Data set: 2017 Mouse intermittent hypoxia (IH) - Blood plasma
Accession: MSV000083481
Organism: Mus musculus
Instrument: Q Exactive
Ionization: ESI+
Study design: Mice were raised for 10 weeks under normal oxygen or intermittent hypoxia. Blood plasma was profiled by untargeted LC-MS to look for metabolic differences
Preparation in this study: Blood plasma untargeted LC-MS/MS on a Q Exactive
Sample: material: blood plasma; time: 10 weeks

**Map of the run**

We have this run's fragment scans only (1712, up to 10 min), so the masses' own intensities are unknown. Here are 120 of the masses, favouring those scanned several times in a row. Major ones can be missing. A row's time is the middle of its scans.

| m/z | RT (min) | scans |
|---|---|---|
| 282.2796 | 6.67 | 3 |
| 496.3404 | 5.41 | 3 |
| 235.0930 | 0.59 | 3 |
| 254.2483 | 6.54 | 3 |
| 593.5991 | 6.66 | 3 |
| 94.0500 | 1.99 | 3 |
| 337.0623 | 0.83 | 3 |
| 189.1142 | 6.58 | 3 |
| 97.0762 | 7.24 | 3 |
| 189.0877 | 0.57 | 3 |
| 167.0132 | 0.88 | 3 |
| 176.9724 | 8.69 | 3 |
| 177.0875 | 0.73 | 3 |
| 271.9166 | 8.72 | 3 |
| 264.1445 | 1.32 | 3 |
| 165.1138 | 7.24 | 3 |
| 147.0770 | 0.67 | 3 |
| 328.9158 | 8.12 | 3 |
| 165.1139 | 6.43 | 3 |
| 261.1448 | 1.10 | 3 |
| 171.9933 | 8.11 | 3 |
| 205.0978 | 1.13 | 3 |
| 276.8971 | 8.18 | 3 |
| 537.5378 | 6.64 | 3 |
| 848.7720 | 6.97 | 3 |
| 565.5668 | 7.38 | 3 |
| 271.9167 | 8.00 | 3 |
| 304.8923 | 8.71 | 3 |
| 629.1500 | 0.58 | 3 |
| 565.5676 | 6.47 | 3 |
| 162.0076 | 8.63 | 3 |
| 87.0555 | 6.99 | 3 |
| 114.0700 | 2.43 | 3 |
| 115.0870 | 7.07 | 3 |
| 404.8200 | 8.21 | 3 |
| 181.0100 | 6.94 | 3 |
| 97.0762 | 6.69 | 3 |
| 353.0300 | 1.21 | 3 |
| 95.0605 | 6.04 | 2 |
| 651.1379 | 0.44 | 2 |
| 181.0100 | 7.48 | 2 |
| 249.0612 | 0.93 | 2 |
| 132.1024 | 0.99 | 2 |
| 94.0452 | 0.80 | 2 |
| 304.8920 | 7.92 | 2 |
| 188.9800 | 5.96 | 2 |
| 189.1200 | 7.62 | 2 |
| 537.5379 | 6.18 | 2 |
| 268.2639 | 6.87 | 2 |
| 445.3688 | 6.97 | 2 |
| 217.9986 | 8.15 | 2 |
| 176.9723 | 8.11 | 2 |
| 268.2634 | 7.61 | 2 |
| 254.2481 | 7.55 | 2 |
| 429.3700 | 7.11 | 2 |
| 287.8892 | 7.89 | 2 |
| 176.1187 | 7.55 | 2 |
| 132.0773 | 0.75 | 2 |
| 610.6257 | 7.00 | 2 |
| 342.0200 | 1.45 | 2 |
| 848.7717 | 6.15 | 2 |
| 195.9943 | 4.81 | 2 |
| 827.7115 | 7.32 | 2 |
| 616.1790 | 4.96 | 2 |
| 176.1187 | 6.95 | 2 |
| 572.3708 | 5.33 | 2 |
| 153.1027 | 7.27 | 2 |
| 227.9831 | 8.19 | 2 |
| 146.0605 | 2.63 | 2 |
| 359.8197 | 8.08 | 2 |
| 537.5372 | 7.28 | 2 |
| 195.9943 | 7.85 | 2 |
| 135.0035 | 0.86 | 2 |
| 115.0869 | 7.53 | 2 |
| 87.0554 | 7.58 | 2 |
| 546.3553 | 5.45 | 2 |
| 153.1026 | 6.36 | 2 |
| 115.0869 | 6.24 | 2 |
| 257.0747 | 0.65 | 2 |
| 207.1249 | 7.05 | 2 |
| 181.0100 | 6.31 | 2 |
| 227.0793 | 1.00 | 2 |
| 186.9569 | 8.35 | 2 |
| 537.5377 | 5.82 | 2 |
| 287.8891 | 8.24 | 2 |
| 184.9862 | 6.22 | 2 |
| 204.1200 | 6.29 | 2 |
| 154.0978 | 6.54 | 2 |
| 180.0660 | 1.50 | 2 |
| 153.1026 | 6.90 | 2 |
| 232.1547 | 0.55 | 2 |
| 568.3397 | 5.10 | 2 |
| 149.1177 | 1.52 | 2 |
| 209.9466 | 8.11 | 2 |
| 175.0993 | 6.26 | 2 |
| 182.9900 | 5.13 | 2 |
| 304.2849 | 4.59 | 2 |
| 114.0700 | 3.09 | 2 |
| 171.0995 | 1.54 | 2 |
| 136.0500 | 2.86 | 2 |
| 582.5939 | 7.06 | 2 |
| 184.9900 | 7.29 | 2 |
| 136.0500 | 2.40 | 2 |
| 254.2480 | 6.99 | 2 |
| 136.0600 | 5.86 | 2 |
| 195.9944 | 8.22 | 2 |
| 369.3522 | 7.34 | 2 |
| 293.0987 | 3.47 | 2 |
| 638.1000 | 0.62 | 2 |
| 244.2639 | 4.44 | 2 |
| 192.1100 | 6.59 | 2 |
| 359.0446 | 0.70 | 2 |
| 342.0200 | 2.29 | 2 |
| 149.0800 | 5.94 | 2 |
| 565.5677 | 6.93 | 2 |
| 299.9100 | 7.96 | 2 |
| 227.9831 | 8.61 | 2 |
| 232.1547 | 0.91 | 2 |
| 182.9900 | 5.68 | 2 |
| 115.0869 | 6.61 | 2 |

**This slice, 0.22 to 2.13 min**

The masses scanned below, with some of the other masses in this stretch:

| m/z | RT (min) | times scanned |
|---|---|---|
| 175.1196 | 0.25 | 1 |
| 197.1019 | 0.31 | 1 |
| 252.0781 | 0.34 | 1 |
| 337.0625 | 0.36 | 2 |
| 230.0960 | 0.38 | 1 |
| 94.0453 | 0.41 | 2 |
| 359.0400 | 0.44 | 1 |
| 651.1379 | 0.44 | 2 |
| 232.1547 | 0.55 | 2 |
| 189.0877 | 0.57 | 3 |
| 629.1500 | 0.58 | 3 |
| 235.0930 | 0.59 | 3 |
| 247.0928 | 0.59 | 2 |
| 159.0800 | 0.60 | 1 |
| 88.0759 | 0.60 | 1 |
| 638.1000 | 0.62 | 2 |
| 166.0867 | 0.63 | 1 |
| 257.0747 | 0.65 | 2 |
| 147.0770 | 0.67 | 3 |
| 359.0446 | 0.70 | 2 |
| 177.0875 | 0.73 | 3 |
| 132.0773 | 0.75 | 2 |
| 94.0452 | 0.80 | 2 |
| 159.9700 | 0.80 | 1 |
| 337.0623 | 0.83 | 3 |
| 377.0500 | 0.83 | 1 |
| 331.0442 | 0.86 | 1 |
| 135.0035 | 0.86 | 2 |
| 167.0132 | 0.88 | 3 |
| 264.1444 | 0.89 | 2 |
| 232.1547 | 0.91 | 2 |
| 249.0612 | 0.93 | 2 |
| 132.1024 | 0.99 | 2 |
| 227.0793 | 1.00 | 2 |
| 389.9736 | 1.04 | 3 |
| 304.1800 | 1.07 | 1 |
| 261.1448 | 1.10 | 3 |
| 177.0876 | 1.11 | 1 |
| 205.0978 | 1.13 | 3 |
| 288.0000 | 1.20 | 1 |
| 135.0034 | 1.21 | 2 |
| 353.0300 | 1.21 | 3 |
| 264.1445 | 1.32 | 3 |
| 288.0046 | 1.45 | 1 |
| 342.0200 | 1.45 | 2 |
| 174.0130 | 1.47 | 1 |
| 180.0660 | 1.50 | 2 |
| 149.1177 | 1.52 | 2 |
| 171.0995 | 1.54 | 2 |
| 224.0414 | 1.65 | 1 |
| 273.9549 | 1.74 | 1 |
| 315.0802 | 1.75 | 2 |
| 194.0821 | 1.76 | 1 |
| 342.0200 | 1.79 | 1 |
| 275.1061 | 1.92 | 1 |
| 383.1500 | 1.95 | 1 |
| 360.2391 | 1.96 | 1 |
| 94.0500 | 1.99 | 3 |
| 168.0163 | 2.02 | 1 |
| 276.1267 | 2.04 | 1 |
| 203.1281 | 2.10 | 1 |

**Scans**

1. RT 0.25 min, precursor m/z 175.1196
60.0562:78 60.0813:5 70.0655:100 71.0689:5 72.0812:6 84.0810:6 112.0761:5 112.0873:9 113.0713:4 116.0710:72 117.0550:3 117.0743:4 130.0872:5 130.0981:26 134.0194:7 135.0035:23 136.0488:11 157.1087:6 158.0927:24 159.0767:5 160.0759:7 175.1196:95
Arginine, C6H14N4O2, [M+H]+, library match (level 2). SMILES N=C(N)NCCCC(N)C(=O)O Regioisomers cannot be ruled out by MS2.
Fragment ions:
  70.0655 C4H8N+
  72.0812 C4H10N+
  112.0873 C5H10N3+ loss of CH5NO2
  113.0713 C5H9N2O+ loss of CH6N2O
  116.0710 C5H10NO2+ loss of CH5N3
  130.0981 C5H12N3O+ loss of CH3NO
  157.1087 C6H13N4O+ loss of H2O
  158.0927 C6H12N3O2+ loss of NH3
  175.1196 C6H15N4O2+ precursor

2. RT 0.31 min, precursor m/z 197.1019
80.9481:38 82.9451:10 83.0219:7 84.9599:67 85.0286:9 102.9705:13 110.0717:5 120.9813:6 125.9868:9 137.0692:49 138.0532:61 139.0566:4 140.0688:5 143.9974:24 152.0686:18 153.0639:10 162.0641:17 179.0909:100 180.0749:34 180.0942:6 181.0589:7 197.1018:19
Comes out with scan 1, and the two masses fit one molecule, C6H14N4O2, as [M+H]+ there and [M+Na]+ here. So this ion is probably C6H14N4NaO2+.
Fragment ions:
  85.0286 C4H5O2+
  110.0717 C5H8N3+
  137.0692 C5H10N2NaO+ loss of CH4N2O
  138.0532 C5H9NNaO2+ loss of CH5N3
  140.0688 C5H11NNaO2+ loss of CH3N3
  153.0639 C5H10N2NaO2+ loss of CH4N2
  179.0909 C6H12N4NaO+ loss of H2O
  180.0749 C6H11N3NaO2+ loss of NH3
  197.1018 C6H14N4NaO2+ precursor
Ranked candidates for C6H14N4O2 [M+Na]+:
  0.28 Arginine, NC(N)=NCCCC(N)C(=O)O
  0.72 something else

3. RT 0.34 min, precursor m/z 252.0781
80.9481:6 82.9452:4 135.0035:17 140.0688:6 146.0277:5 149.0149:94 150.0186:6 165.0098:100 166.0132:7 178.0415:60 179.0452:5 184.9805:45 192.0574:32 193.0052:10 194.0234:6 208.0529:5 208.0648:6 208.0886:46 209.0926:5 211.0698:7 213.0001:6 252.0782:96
Likely formula C9H15N3O2S ([M+Na]+, ion C9H15N3NaO2S+). (p = 0.93). Likely class: Carboxylic acids and derivatives.
Fragment ions:
  135.0035 C3H2N3NaO2+•
  140.0688 C5H11NNaO2+
  146.0277 C5H8NO2S+
  149.0149 C5H6N2NaS+
  165.0098 C5H6N2NaOS+ loss of C4H9NO
  178.0415 C6H9N3NaS+ loss of C3H6O2
  192.0574 C7H11N3NaS+ loss of C2H4O2
  193.0052 C6H6N2NaO2S+ loss of C3H9N
  208.0529 C7H11N3NaOS+ loss of C2H4O
  208.0886 C8H15N3NaS+ loss of CO2
  252.0782 C9H15N3NaO2S+ precursor

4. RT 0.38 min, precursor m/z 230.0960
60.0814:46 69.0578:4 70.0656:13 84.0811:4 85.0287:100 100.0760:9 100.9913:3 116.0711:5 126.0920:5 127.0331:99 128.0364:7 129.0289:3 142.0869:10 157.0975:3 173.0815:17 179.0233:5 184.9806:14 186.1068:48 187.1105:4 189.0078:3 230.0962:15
Comes out with scan 3, and together they fit one molecule, C9H15N3O2S, as [M+Na]+ there and [M+H]+ here. The ion is then C9H16N3O2S+.
Fragment ions:
  60.0814 C3H10N+
  70.0656 C4H8N+
  84.0811 C5H10N+
  85.0287 C4H5O2+
  100.0760 C5H10NO+
  116.0711 C5H10NO2+
  126.0920 C7H12NO+
  127.0331 C5H7N2S+
  142.0869 C7H12NO2+ loss of C2H4N2S
  186.1068 C8H16N3S+ loss of CO2
  230.0962 C9H16N3O2S+ precursor

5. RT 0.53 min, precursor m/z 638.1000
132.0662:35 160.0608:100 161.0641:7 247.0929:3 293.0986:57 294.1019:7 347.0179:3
Fragments with one fitting formula: 160.0608 C6H10NO4+, 132.0662 C5H10NO3+.

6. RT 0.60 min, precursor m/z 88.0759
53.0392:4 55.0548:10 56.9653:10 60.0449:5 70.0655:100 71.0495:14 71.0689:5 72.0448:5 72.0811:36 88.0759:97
Likely formula C4H9NO ([M+H]+, ion C4H10NO+). (p = 0.79).
Fragment ions:
  53.0392 C4H5+ loss of H2O + NH3
  60.0449 C2H6NO+ loss of C2H4
  70.0655 C4H8N+ loss of H2O
  71.0495 C4H7O+ loss of NH3
  72.0448 C3H6NO+ loss of CH4
  88.0759 C4H10NO+ precursor
Ranked candidates for C4H9NO [M+H]+:
  0.17 2-(1-Aziridinyl)ethanol, OCCN1CC1
  0.05 butanal oxime, CCCC=NO
  0.78 something else

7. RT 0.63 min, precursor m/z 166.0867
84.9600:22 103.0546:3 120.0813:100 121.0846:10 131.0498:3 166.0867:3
Neutral formula C9H11NO2 ([M+H]+); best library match Phenylalanine, SMILES NC(Cc1ccccc1)C(=O)O. No standard was run, so an isomer is possible.
Fragment ions:
  103.0546 C8H7+ loss of CH5NO2
  120.0813 C8H10N+ loss of CH2O2
  131.0498 C9H7O+ loss of H2O + NH3
  166.0867 C9H12NO2+ precursor

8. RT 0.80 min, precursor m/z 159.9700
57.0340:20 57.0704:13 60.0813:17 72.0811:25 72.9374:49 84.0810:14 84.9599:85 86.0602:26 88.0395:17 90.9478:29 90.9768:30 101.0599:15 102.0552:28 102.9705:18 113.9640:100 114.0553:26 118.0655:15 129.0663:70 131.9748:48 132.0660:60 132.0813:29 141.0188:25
Best ion formula, uncertain: C4H2NO4S+. Much of the strong signal is not assigned to this ion.

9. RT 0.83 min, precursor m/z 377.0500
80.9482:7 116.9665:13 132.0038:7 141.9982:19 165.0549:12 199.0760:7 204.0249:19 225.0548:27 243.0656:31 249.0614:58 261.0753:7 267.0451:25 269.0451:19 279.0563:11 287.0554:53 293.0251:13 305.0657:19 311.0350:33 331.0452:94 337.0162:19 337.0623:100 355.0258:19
Precursor loses CH2O2 to 331.0452.

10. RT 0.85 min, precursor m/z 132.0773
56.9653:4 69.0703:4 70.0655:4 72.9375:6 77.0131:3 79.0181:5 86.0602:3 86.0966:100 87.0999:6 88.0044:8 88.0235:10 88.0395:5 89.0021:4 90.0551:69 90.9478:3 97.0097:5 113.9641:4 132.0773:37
Ion formula C4H10N3O2+; adduct and structure open.

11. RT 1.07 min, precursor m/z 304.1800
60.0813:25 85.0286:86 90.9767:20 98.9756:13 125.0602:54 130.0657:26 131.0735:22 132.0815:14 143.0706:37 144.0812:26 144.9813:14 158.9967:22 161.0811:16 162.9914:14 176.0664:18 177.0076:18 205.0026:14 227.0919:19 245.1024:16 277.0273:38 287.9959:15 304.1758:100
Fragments with one fitting formula: 144.0812 C10H10N+, 132.0815 C9H10N+, 130.0657 C9H8N+, 125.0602 C7H9O2+, 85.0286 C4H5O2+, 60.0813 C3H10N+.

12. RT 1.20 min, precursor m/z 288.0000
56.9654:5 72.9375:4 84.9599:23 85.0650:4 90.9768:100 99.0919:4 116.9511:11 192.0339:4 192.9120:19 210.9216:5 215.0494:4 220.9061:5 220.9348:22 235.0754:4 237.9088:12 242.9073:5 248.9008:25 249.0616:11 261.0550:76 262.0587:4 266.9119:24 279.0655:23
Likely inorganic or metal-containing ion. (p = 0.65)

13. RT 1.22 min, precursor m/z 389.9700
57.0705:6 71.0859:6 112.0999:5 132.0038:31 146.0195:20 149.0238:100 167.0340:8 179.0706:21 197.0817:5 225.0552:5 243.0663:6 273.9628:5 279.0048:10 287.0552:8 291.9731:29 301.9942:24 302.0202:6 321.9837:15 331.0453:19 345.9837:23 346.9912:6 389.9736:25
Fragments with one fitting formula: 71.0859 C5H11+, 57.0705 C4H9+.

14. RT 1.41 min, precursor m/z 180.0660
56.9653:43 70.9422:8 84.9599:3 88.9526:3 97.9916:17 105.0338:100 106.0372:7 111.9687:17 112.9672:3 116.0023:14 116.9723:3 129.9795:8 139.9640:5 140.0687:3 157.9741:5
Ion formula C9H10NO3+; adduct and structure open. (p = 0.99).
Fragment ions:
  105.0338 C7H5O+ loss of C2H5NO2

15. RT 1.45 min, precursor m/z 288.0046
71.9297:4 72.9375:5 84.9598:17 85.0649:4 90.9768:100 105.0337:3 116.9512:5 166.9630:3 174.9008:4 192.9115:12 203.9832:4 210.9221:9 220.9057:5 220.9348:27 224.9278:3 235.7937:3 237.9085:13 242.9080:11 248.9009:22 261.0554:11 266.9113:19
Likely inorganic or metal-containing ion. (p = 0.65)

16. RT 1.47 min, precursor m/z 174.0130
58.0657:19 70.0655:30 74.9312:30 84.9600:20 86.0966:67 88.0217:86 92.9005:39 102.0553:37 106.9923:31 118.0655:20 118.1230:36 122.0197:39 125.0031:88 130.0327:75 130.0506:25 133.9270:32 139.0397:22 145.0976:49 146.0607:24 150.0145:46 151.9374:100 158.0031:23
No confident match or formula.

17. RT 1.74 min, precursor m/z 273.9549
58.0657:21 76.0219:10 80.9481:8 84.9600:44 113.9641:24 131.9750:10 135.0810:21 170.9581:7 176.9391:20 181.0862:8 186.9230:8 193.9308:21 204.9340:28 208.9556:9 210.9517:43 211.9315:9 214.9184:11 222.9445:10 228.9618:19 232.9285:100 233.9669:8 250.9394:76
Fragments with one fitting formula: 58.0657 C3H8N+.

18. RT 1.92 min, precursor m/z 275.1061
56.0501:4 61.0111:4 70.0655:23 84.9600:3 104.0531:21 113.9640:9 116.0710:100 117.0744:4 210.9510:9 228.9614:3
Likely formula C11H18N2O4S ([M+H]+, ion C11H19N2O4S+). (p = 0.97). Likely class: Carboxylic acids and derivatives.
Fragment ions:
  70.0655 C4H8N+
  104.0531 C4H10NS+
  113.9640 C3NO2S+
  116.0710 C5H10NO2+
Ranked candidates for C11H18N2O4S [M+H]+:
  0.23 CSCCC(NC=O)C(=O)N1CCCC1C(=O)O (in silico)
  0.77 something else

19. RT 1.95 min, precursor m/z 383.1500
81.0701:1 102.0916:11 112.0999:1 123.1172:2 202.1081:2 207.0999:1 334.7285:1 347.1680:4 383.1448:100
Fragments with one fitting formula: 123.1172 C9H15+, 102.0916 C5H12NO+, 81.0701 C6H9+.

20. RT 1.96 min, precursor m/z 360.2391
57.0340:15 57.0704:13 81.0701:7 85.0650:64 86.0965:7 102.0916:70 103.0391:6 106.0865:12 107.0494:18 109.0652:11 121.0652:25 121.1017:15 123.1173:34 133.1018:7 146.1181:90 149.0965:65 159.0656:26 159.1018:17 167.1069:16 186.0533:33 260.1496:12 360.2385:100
Likely formula C18H33NO6 ([M+H]+, ion C18H34NO6+). A better scan would help confirm this. (p = 0.90).
Fragment ions:
  57.0340 C3H5O+
  57.0704 C4H9+
  81.0701 C6H9+
  85.0650 C5H9O+
  86.0965 C5H12N+
  102.0916 C5H12NO+
  103.0391 C4H7O3+
  106.0865 C4H12NO2+
  107.0494 C7H7O+
  109.0652 C7H9O+
  121.0652 C8H9O+
  121.1017 C9H13+
  123.1173 C9H15+
  133.1018 C10H13+
  146.1181 C7H16NO2+
  149.0965 C10H13O+
  159.0656 C7H11O4+
  159.1018 C8H15O3+
  167.1069 C10H15O2+
  186.0533 C8H10O5+•
  260.1496 C12H22NO5+
  360.2385 C18H34NO6+ precursor

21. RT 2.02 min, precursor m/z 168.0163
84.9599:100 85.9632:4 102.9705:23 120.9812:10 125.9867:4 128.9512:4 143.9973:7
Likely inorganic or metal-containing ion. (p = 0.80)

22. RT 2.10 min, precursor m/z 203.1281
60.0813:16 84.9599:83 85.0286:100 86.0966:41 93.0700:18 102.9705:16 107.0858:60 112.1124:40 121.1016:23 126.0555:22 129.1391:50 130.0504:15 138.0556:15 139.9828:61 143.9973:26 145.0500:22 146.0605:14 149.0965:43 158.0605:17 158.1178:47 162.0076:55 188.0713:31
Precursor loses 3 H2O to 149.0965. Fragments with one fitting formula: 158.1178 C8H16NO2+, 145.0500 C6H9O4+, 130.0504 C5H8NO3+, 129.1391 C7H17N2+, 112.1124 C7H14N+, 86.0966 C5H12N+, 85.0286 C4H5O2+, 60.0813 C3H10N+.

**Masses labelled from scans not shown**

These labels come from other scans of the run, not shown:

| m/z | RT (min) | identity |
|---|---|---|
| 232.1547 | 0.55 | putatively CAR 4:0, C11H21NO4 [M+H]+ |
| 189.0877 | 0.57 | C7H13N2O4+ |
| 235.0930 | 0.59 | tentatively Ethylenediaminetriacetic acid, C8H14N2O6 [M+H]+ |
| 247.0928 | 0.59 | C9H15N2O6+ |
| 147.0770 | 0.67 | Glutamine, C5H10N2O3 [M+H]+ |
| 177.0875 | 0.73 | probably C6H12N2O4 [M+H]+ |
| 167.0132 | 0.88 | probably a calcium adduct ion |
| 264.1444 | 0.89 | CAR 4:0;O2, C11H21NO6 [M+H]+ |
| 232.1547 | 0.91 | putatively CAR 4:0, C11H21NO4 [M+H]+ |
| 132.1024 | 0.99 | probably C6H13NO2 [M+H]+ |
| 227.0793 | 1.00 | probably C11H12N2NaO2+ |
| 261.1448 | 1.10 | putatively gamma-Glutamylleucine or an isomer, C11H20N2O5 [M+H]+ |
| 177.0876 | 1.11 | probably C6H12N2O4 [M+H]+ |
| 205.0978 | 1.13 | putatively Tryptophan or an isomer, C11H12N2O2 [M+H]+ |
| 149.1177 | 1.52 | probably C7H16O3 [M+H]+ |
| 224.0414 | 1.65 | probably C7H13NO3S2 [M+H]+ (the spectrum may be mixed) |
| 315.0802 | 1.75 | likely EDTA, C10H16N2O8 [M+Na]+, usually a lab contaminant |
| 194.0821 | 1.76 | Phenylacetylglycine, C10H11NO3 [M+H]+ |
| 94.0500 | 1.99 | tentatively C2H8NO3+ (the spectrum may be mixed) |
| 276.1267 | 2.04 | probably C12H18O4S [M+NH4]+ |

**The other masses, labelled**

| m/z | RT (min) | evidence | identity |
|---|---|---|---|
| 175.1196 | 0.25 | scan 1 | putatively Arginine, C6H14N4O2 [M+H]+ |
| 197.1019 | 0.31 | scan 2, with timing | probably [M+Na]+ of the molecule that gives 175.1196 (putatively Arginine) |
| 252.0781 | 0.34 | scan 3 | probably C9H15N3O2S [M+Na]+ |
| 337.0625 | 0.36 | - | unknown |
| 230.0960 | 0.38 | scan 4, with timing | probably [M+H]+ of the molecule that gives 252.0781 (C9H15N3O2S) |
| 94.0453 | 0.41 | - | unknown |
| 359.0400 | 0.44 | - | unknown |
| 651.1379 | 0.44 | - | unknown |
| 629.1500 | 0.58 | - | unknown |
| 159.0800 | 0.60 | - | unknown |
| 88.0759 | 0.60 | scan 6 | probably C4H9NO [M+H]+ |
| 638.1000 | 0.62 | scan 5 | unknown |
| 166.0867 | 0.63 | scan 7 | putatively Phenylalanine, C9H11NO2 [M+H]+ |
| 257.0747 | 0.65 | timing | probably [M+Na]+ of the molecule that gives 235.0930 (tentatively Ethylenediaminetriacetic acid) |
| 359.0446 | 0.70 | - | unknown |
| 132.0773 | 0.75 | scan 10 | probably C4H10N3O2+ |
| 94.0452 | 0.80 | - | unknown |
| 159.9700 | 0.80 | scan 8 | tentatively C4H2NO4S+ (the spectrum may be mixed) |
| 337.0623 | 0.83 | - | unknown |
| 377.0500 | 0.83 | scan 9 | unknown |
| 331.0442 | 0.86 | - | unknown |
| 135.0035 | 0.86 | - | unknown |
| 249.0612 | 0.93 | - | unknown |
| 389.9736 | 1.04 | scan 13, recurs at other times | unknown (perhaps background, or a peak's tail) |
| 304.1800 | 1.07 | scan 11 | unknown |
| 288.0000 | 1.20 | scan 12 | probably an inorganic or metal-containing ion |
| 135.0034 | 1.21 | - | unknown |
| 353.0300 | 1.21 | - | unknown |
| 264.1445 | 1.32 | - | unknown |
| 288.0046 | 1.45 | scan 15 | probably an inorganic or metal-containing ion |
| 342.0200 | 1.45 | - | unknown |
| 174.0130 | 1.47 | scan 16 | unknown |
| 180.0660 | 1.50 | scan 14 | C9H10NO3+ |
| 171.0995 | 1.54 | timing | probably [M+Na]+ of the molecule that gives 149.1177 (C7H16O3) |
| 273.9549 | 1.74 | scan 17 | unknown |
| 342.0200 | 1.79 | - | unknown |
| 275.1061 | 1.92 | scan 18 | probably C11H18N2O4S [M+H]+ |
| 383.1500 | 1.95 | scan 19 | unknown |
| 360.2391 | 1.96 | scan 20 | probably C18H33NO6 [M+H]+ |
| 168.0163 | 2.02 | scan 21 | probably an inorganic or metal-containing ion |
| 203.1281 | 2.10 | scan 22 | unknown |

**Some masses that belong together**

- At 0.25 min, 2 masses probably come from one molecule, putatively Arginine (C6H14N4O2): 175.1196 [M+H]+ and 197.1019 [M+Na]+.
- At 0.34 min, 2 masses probably come from one molecule, C9H15N3O2S: 252.0781 [M+Na]+ and 230.0960 [M+H]+.
- At 0.59 min, 2 masses probably come from one molecule, tentatively Ethylenediaminetriacetic acid (C8H14N2O6): 235.0930 [M+H]+ and 257.0747 [M+Na]+.
- At 1.52 min, 2 masses probably come from one molecule, C7H16O3: 149.1177 [M+H]+ and 171.0995 [M+Na]+.